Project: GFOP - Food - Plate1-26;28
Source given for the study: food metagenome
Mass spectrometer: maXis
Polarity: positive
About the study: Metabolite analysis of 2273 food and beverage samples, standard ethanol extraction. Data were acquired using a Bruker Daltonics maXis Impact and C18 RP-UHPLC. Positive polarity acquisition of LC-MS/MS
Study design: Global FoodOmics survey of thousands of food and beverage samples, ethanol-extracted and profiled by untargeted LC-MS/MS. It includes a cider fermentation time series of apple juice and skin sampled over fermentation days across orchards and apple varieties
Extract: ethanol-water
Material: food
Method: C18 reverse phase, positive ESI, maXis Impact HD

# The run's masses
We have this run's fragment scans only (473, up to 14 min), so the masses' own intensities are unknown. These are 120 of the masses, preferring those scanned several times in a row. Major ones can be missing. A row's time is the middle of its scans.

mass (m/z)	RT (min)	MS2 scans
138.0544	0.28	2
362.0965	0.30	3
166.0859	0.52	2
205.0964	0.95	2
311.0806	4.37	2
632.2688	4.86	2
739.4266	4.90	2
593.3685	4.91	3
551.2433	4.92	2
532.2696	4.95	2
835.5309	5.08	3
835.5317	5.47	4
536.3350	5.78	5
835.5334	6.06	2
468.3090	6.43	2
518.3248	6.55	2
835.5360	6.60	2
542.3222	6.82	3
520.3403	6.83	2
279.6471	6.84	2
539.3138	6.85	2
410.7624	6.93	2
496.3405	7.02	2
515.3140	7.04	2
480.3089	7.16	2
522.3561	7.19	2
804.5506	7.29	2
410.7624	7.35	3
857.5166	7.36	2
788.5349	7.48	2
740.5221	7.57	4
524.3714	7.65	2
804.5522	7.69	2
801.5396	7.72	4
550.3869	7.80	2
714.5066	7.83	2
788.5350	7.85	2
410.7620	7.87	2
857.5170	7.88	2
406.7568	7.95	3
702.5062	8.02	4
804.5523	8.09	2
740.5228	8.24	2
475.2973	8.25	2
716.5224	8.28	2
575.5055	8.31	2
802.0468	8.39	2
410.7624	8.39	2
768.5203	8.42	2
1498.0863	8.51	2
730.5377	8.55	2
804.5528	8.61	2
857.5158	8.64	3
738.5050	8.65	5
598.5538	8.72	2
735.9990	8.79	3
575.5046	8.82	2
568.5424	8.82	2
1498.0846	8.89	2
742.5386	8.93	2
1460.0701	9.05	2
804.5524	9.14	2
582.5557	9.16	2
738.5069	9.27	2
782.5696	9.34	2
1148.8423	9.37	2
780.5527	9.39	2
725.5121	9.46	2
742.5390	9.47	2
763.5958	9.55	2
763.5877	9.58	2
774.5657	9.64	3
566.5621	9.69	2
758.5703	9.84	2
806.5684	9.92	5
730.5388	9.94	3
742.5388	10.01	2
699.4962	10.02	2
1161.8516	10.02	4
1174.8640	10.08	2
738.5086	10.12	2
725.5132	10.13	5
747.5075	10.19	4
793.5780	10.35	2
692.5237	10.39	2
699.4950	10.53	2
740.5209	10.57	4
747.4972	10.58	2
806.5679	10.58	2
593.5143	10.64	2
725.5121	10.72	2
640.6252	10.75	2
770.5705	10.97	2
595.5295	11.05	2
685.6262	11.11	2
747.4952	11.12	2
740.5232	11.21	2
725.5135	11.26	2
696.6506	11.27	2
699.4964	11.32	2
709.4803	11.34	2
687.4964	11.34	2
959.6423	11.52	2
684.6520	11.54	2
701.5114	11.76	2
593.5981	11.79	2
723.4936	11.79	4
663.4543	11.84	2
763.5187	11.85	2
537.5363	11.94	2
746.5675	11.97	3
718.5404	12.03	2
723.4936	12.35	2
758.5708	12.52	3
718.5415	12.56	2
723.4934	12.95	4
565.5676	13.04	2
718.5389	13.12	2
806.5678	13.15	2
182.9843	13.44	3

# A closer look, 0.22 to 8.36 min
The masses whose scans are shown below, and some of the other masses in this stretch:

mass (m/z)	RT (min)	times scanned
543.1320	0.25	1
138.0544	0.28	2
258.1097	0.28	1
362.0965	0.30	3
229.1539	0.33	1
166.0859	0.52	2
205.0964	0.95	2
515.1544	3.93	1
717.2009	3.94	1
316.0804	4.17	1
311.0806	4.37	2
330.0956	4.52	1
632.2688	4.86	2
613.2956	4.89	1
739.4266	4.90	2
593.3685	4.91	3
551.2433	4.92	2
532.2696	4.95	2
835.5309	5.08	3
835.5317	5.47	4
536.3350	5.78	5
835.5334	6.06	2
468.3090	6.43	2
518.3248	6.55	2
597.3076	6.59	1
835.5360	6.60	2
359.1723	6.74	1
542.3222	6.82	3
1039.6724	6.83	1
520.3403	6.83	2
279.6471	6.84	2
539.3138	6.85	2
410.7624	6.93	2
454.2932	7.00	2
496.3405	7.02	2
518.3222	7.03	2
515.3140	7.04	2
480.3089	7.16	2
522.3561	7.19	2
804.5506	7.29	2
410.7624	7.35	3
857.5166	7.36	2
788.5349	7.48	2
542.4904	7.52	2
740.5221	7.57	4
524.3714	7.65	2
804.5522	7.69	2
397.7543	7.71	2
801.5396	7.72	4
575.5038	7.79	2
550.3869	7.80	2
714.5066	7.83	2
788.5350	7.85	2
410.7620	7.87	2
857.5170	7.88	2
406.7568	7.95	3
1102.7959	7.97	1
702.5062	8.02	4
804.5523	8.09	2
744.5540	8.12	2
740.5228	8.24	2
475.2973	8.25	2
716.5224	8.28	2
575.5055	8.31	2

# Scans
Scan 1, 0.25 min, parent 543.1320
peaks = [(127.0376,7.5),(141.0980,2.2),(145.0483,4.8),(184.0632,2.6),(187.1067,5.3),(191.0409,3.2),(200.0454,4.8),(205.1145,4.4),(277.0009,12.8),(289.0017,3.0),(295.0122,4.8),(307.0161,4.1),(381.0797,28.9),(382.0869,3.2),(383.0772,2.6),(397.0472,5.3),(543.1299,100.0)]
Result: Likely formula C21H28O15 ([M+Na]+, ion C21H28NaO15+). A better scan would help confirm this.
Peaks: 543.1299 precursor | 200.0454 C12H8O3+• | 145.0483 C6H9O4+

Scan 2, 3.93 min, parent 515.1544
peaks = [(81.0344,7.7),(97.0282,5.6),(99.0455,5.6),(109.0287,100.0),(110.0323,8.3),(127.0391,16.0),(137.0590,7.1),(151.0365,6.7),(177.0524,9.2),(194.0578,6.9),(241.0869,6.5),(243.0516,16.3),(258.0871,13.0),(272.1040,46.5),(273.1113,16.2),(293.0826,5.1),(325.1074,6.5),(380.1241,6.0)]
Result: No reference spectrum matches. Formula: undetermined. By mass alone: 127.0391 C6H7O3+, 109.0287 C6H5O2+.

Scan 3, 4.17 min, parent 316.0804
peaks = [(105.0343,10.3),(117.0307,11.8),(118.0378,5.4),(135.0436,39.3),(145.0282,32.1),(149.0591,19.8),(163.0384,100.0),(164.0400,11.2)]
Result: Composition C16H14NO6+; not identified further. Likely class: Cinnamic acids and derivatives.
Peaks: 163.0384 C9H7O3+ | 149.0591 C9H9O2+ | 145.0282 C9H5O2+ | 135.0436 C8H7O2+

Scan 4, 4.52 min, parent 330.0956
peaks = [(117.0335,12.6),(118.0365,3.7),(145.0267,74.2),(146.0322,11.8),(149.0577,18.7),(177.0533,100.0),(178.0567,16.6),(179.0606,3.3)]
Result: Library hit: N-Feruloyl-5-hydroxyanthranilic acid; C17H15NO6; [M+H]+; COc1cc(C=CC(=O)Nc2ccc(O)cc2C(=O)O)ccc1O. Compound class: Phenylpropanoids and polyketides / Cinnamic acids and derivatives.
Peaks: 177.0533 C10H9O3+ feruloyl acylium | 117.0335 C8H5O+

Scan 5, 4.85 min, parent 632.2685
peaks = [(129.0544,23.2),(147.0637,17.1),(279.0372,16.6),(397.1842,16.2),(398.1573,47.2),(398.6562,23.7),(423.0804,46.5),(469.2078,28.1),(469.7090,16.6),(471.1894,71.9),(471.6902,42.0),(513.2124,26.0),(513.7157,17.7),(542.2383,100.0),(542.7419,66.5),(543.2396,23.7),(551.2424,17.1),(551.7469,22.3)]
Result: Best ion formula, uncertain: C32H42NO12+. This ion alone may not settle the call.
Peaks: 542.2383 C29H36NO9+ (C3H6O3 lost) | 513.2124 C28H33O9+ | 471.1894 C25H29NO8+• | 469.2078 C23H33O10+ | 423.0804 C18H17NO11+• | 398.1573 C22H24NO6+ | 397.1842 C20H29O8+ | 279.0372 C12H9NO7+• | 129.0544 C6H9O3+

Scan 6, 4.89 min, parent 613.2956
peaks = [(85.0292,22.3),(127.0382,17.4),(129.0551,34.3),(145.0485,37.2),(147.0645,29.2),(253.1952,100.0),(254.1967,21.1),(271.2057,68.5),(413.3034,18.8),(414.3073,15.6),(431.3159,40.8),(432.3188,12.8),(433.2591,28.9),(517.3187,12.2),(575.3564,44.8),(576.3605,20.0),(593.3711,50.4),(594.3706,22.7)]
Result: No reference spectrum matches. Formula: undetermined. By mass alone: 129.0551 C6H9O3+, 85.0292 C4H5O2+.

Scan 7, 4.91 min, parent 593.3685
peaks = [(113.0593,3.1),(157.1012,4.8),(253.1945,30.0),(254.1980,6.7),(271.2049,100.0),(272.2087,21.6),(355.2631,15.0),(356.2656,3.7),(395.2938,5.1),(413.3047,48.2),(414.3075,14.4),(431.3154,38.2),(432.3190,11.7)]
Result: [M+H]+ of C33H52O9; a weak lead is CC1C2C(CC3C4CC=C5CC(O)CCC5(C)C4CCC32C)OC12CCC(C)(COC1OC(CO)C(O)C(O)C1O)O2 or something close to it. Likely class: Steroids and steroid derivatives.
Peaks: 431.3154 C27H43O4+ | 413.3047 C27H41O3+ | 395.2938 C27H39O2+ | 355.2631 C24H35O2+ | 271.2049 C19H27O+ | 253.1945 C19H25+ | 157.1012 C12H13+

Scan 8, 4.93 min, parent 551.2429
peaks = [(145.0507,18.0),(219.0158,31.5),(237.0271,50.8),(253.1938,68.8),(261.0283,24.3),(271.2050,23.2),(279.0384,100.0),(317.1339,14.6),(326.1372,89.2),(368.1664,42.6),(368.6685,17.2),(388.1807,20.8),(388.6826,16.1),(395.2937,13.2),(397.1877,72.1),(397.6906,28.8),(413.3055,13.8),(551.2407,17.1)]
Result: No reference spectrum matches. Formula: undetermined.

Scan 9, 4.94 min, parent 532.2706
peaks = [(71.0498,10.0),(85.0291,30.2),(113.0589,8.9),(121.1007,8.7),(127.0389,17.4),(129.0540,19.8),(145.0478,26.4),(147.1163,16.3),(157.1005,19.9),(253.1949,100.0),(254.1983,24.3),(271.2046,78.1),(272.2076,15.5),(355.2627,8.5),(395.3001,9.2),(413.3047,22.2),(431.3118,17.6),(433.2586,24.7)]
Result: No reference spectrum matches. Formula: undetermined. By mass alone: 157.1005 C12H13+, 147.1163 C11H15+, 127.0389 C6H7O3+, 121.1007 C9H13+, 85.0291 C4H5O2+, 71.0498 C4H7O+.

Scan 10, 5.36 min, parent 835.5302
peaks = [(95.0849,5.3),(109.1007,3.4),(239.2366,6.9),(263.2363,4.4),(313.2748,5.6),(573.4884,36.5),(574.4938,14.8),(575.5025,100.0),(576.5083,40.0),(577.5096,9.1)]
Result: A weak lead: PI 34:2, C43H79O13P, [M+H]+.
Peaks: 575.5025 C37H67O4+ | 573.4884 C37H65O4+ | 313.2748 C19H37O3+ | 263.2363 C18H31O+ | 239.2366 C16H31O+ | 95.0849 C7H11+

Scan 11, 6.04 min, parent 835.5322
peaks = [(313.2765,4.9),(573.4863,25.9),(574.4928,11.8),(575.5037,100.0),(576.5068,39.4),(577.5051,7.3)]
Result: A weak lead: PI 34:2, C43H79O13P, [M+H]+.
Peaks: 577.5051 C33H69O7+ | 575.5037 C37H67O4+ | 574.4928 C37H66O4+• | 573.4863 C37H65O4+

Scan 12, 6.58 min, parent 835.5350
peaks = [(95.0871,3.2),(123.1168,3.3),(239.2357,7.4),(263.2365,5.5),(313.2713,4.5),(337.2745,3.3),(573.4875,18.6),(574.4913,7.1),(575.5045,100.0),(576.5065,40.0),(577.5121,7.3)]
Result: A weak lead: PI 34:2, C43H79O13P, [M+H]+.
Peaks: 575.5045 C37H67O4+ | 573.4875 C37H65O4+ | 313.2713 C19H37O3+ | 263.2365 C18H31O+ | 239.2357 C16H31O+

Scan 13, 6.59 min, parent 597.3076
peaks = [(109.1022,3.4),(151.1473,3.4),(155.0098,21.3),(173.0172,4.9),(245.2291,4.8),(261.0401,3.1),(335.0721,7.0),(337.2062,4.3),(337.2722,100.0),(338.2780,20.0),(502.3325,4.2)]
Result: A weak lead: LPI 18:2, C27H49O12P, [M+H]+.
Peaks: 337.2722 C21H37O3+ | 335.0721 C9H20O11P+ | 155.0098 C3H8O5P+

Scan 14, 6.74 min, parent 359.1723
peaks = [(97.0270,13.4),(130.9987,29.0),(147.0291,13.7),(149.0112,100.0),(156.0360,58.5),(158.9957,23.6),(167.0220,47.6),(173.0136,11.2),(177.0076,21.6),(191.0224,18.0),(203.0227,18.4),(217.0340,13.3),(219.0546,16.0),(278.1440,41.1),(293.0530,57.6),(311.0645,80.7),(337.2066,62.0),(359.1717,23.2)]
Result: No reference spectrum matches. Formula: undetermined.

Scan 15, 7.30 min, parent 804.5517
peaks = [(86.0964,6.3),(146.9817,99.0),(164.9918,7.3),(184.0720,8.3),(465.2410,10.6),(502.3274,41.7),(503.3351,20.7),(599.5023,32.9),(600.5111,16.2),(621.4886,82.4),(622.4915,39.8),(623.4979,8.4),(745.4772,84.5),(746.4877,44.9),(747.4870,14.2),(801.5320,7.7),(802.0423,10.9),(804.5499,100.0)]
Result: A weak lead: PC 36:4, C44H80NO8P, [M+Na]+.
Peaks: 804.5499 precursor | 746.4877 C41H72NaO8P+• | 745.4772 C41H71NaO8P+ (C3H9N lost) | 621.4886 C41H65O4+ | 465.2410 C25H38O6P+ | 164.9918 C2H7NaO5P+ | 146.9817 C2H5NaO4P+ | 86.0964 C5H12N+

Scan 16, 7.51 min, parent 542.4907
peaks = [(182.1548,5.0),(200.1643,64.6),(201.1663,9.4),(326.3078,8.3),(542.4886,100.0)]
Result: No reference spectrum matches. Tentative formulas, best first: C36H64NO2+, score 0.30.

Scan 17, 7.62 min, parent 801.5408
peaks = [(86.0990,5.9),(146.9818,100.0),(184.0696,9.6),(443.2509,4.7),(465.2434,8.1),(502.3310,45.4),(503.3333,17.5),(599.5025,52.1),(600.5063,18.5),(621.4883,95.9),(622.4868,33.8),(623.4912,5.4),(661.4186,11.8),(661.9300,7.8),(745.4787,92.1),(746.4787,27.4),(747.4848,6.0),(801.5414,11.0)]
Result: Best ion formula, uncertain: C42H78N2O10P+. This ion alone may not settle the call.
Peaks: 801.5414 precursor | 746.4787 C38H71N2O10P+• | 745.4787 C38H70N2O10P+ (C4H8 lost) | 661.4186 C33H62N2O9P+ | 502.3310 C26H49NO6P+ | 443.2509 C18H40N2O8P+

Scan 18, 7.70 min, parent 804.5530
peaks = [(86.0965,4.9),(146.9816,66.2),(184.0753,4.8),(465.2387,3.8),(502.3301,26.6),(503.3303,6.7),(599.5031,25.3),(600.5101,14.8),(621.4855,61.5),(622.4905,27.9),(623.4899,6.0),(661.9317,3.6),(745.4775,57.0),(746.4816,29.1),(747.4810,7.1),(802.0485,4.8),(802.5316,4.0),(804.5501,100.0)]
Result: A weak lead: PC 36:4, C44H80NO8P, [M+Na]+.
Peaks: 804.5501 precursor | 746.4816 C41H72NaO8P+• | 745.4775 C41H71NaO8P+ (C3H9N lost) | 503.3303 C30H48O4P+ | 502.3301 C26H49NO6P+ | 146.9816 C2H5NaO4P+ | 86.0965 C5H12N+

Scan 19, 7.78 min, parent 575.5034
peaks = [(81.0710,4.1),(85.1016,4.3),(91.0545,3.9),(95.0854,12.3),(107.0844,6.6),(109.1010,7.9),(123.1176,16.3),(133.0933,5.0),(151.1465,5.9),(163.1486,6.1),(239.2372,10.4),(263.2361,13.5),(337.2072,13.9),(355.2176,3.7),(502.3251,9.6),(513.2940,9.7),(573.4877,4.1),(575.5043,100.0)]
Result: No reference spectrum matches. Formula: undetermined. By mass alone: 163.1486 C12H19+, 109.1010 C8H13+, 107.0844 C8H11+, 95.0854 C7H11+, 91.0545 C7H7+, 85.1016 C6H13+.

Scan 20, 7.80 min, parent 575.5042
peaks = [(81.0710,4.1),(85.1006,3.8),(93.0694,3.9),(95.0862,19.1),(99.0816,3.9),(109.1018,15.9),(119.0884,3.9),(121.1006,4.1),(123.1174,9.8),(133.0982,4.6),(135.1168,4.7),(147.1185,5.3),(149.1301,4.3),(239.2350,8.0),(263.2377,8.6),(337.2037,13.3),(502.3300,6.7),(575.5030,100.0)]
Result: Best ion formula, uncertain: C37H67O4+. This spectrum alone may not be enough to confirm it.
Peaks: 575.5030 precursor | 263.2377 C18H31O+ | 135.1168 C10H15+ | 123.1174 C9H15+ | 121.1006 C9H13+ | 109.1018 C8H13+ | 95.0862 C7H11+ | 93.0694 C7H9+ | 85.1006 C6H13+

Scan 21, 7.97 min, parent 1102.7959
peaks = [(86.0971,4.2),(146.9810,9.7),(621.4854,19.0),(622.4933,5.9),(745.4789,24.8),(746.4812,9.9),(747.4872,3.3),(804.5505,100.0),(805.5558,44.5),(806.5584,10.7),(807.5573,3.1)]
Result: Best ion formula, uncertain: C60H112NO16+. This ion alone may not settle the call.

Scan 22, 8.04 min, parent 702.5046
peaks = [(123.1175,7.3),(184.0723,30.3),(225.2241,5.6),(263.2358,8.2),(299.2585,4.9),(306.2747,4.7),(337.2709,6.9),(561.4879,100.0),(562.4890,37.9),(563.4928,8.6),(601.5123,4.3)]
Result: Composition C38H73NO8P+; not identified further. Likely class: Glycerophospholipids.
Peaks: 561.4879 C36H65O4+ | 299.2585 C18H35O3+ | 263.2358 C18H31O+ | 123.1175 C9H15+

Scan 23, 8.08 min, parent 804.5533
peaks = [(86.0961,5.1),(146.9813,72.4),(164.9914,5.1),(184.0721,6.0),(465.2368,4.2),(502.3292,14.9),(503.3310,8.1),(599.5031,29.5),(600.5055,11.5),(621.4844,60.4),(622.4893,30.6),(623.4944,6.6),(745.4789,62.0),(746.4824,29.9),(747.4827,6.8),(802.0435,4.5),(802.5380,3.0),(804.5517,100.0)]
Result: A weak lead: PC 36:4, C44H80NO8P, [M+Na]+.
Peaks: 804.5517 precursor | 745.4789 C41H71NaO8P+ (C3H9N lost) | 622.4893 C35H70NNaO4P+ | 502.3292 C26H49NO6P+ | 164.9914 C2H7NaO5P+ | 146.9813 C2H5NaO4P+ | 86.0961 C5H12N+

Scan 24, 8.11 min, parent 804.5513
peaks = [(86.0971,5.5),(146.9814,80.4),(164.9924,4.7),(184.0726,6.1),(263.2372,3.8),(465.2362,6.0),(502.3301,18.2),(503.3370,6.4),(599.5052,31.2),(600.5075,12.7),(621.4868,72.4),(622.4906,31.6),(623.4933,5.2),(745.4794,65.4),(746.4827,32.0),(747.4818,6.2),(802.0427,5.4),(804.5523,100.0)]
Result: A weak lead: PC 36:4, C44H80NO8P, [M+Na]+.
Peaks: 804.5523 precursor | 745.4794 C41H71NaO8P+ (C3H9N lost) | 502.3301 C26H49NO6P+ | 465.2362 C23H39NaO6P+ | 263.2372 C18H31O+ | 164.9924 C2H7NaO5P+ | 146.9814 C2H5NaO4P+ | 86.0971 C5H12N+

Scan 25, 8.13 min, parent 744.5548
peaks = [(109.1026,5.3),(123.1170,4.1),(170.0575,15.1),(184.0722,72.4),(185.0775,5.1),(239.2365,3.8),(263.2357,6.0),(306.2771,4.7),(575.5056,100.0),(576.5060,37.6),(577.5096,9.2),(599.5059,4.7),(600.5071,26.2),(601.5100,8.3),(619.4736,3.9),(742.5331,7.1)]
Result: Composition C41H79NO8P+; not identified further. Likely class: Glycerophospholipids.
Peaks: 600.5071 C35H71NO4P+ | 306.2771 C20H36NO+ | 263.2357 C18H31O+ | 170.0575 C4H13NO4P+ | 123.1170 C9H15+

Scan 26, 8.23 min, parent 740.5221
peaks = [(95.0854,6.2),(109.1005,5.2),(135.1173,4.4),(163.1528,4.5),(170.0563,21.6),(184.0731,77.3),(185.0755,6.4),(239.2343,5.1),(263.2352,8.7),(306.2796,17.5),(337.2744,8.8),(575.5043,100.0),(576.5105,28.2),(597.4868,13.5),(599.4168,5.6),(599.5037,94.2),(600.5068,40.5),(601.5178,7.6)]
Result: Composition C41H75NO8P+; not identified further. Likely class: Glycerophospholipids.
Peaks: 601.5178 C39H69O4+ | 599.5037 C39H67O4+ | 575.5043 C37H67O4+ | 337.2744 C21H37O3+ | 306.2796 C20H36NO+ | 263.2352 C18H31O+ | 170.0563 C4H13NO4P+ | 135.1173 C10H15+ | 109.1005 C8H13+ | 95.0854 C7H11+

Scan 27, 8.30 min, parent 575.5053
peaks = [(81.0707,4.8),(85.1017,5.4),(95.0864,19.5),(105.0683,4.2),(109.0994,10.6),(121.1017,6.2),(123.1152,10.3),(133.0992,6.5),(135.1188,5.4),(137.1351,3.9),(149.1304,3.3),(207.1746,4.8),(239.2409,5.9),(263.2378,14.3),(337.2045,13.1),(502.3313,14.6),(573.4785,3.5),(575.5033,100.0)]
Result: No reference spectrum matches. Formula: undetermined. By mass alone: 121.1017 C9H13+, 85.1017 C6H13+, 81.0707 C6H9+.

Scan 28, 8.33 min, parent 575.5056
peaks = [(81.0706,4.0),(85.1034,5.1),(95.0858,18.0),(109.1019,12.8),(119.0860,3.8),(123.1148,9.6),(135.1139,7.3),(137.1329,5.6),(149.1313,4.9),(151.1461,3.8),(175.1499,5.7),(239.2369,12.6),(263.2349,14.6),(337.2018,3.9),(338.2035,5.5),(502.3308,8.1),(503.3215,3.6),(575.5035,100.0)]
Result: Best ion formula, uncertain: C37H67O4+.
Peaks: 575.5035 precursor | 263.2349 C18H31O+ | 239.2369 C16H31O+ | 149.1313 C11H17+ | 137.1329 C10H17+ | 119.0860 C9H11+ | 109.1019 C8H13+ | 95.0858 C7H11+ | 81.0706 C6H9+

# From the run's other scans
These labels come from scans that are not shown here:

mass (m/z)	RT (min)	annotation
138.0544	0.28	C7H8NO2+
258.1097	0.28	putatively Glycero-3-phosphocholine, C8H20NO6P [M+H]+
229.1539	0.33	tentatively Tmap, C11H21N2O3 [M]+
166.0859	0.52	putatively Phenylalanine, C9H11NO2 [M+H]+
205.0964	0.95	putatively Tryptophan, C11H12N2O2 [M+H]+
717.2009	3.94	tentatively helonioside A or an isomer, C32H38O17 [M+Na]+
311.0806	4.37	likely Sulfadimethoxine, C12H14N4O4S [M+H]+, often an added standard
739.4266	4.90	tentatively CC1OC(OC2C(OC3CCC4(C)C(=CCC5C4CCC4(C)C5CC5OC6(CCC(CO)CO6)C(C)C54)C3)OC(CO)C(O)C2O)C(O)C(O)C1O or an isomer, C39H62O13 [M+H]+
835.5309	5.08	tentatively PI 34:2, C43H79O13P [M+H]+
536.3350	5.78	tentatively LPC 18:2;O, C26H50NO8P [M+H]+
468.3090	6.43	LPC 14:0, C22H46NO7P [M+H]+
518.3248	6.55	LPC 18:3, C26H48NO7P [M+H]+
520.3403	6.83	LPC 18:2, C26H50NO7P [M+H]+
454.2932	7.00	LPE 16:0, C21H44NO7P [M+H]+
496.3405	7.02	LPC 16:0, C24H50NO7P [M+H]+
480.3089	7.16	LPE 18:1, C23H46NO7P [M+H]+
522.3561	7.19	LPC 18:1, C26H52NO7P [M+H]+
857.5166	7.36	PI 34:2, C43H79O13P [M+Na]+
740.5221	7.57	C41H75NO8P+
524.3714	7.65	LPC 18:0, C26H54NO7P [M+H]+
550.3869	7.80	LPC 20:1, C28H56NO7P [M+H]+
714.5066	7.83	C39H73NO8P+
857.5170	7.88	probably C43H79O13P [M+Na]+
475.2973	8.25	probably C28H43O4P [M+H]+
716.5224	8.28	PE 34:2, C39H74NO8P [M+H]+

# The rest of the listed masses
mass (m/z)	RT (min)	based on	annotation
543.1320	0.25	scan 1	probably C21H28O15 [M+Na]+
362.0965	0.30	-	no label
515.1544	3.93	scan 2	no label
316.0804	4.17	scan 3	C16H14NO6+
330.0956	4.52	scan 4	putatively N-Feruloyl-5-hydroxyanthranilic acid, C17H15NO6 [M+H]+
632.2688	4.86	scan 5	tentatively C32H42NO12+
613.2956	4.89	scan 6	no label
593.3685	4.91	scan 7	tentatively CC1C2C(CC3C4CC=C5CC(O)CCC5(C)C4CCC32C)OC12CCC(C)(COC1OC(CO)C(O)C(O)C1O)O2 or an isomer, C33H52O9 [M+H]+
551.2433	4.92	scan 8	no label
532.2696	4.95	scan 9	no label
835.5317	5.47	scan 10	tentatively PI 34:2, C43H79O13P [M+H]+
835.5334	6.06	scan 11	tentatively PI 34:2, C43H79O13P [M+H]+
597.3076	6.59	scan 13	tentatively LPI 18:2, C27H49O12P [M+H]+
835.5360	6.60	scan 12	tentatively PI 34:2, C43H79O13P [M+H]+
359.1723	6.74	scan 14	no label
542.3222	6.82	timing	probably [M+Na]+ of the molecule that gives 520.3403 (LPC 18:2)
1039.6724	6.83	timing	probably [2M+H]+ of the molecule that gives 520.3403 (LPC 18:2)
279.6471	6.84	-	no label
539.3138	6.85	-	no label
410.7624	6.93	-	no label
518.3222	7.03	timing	probably [M+Na]+ of the molecule that gives 496.3405 (LPC 16:0)
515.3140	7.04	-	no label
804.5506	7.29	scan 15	tentatively PC 36:4, C44H80NO8P [M+Na]+
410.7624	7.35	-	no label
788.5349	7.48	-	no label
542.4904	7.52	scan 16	no label
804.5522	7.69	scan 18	tentatively PC 36:4, C44H80NO8P [M+Na]+
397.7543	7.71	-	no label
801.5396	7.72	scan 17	tentatively C42H78N2O10P+
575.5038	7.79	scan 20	tentatively C37H67O4+
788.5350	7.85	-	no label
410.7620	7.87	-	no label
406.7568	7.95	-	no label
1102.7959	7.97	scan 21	tentatively C60H112NO16+
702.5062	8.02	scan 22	C38H73NO8P+
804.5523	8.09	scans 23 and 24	tentatively PC 36:4, C44H80NO8P [M+Na]+
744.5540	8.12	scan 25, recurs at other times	C41H79NO8P+ (perhaps background, or a peak's tail)
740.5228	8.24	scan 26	C41H75NO8P+
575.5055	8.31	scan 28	tentatively C37H67O4+

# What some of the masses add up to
- At 6.83 min, 3 masses probably come from one molecule, LPC 18:2 (C26H50NO7P): 520.3403 [M+H]+, 542.3222 [M+Na]+ and 1039.6724 [2M+H]+.
- At 7.02 min, 2 masses probably come from one molecule, LPC 16:0 (C24H50NO7P): 496.3405 [M+H]+ and 518.3222 [M+Na]+.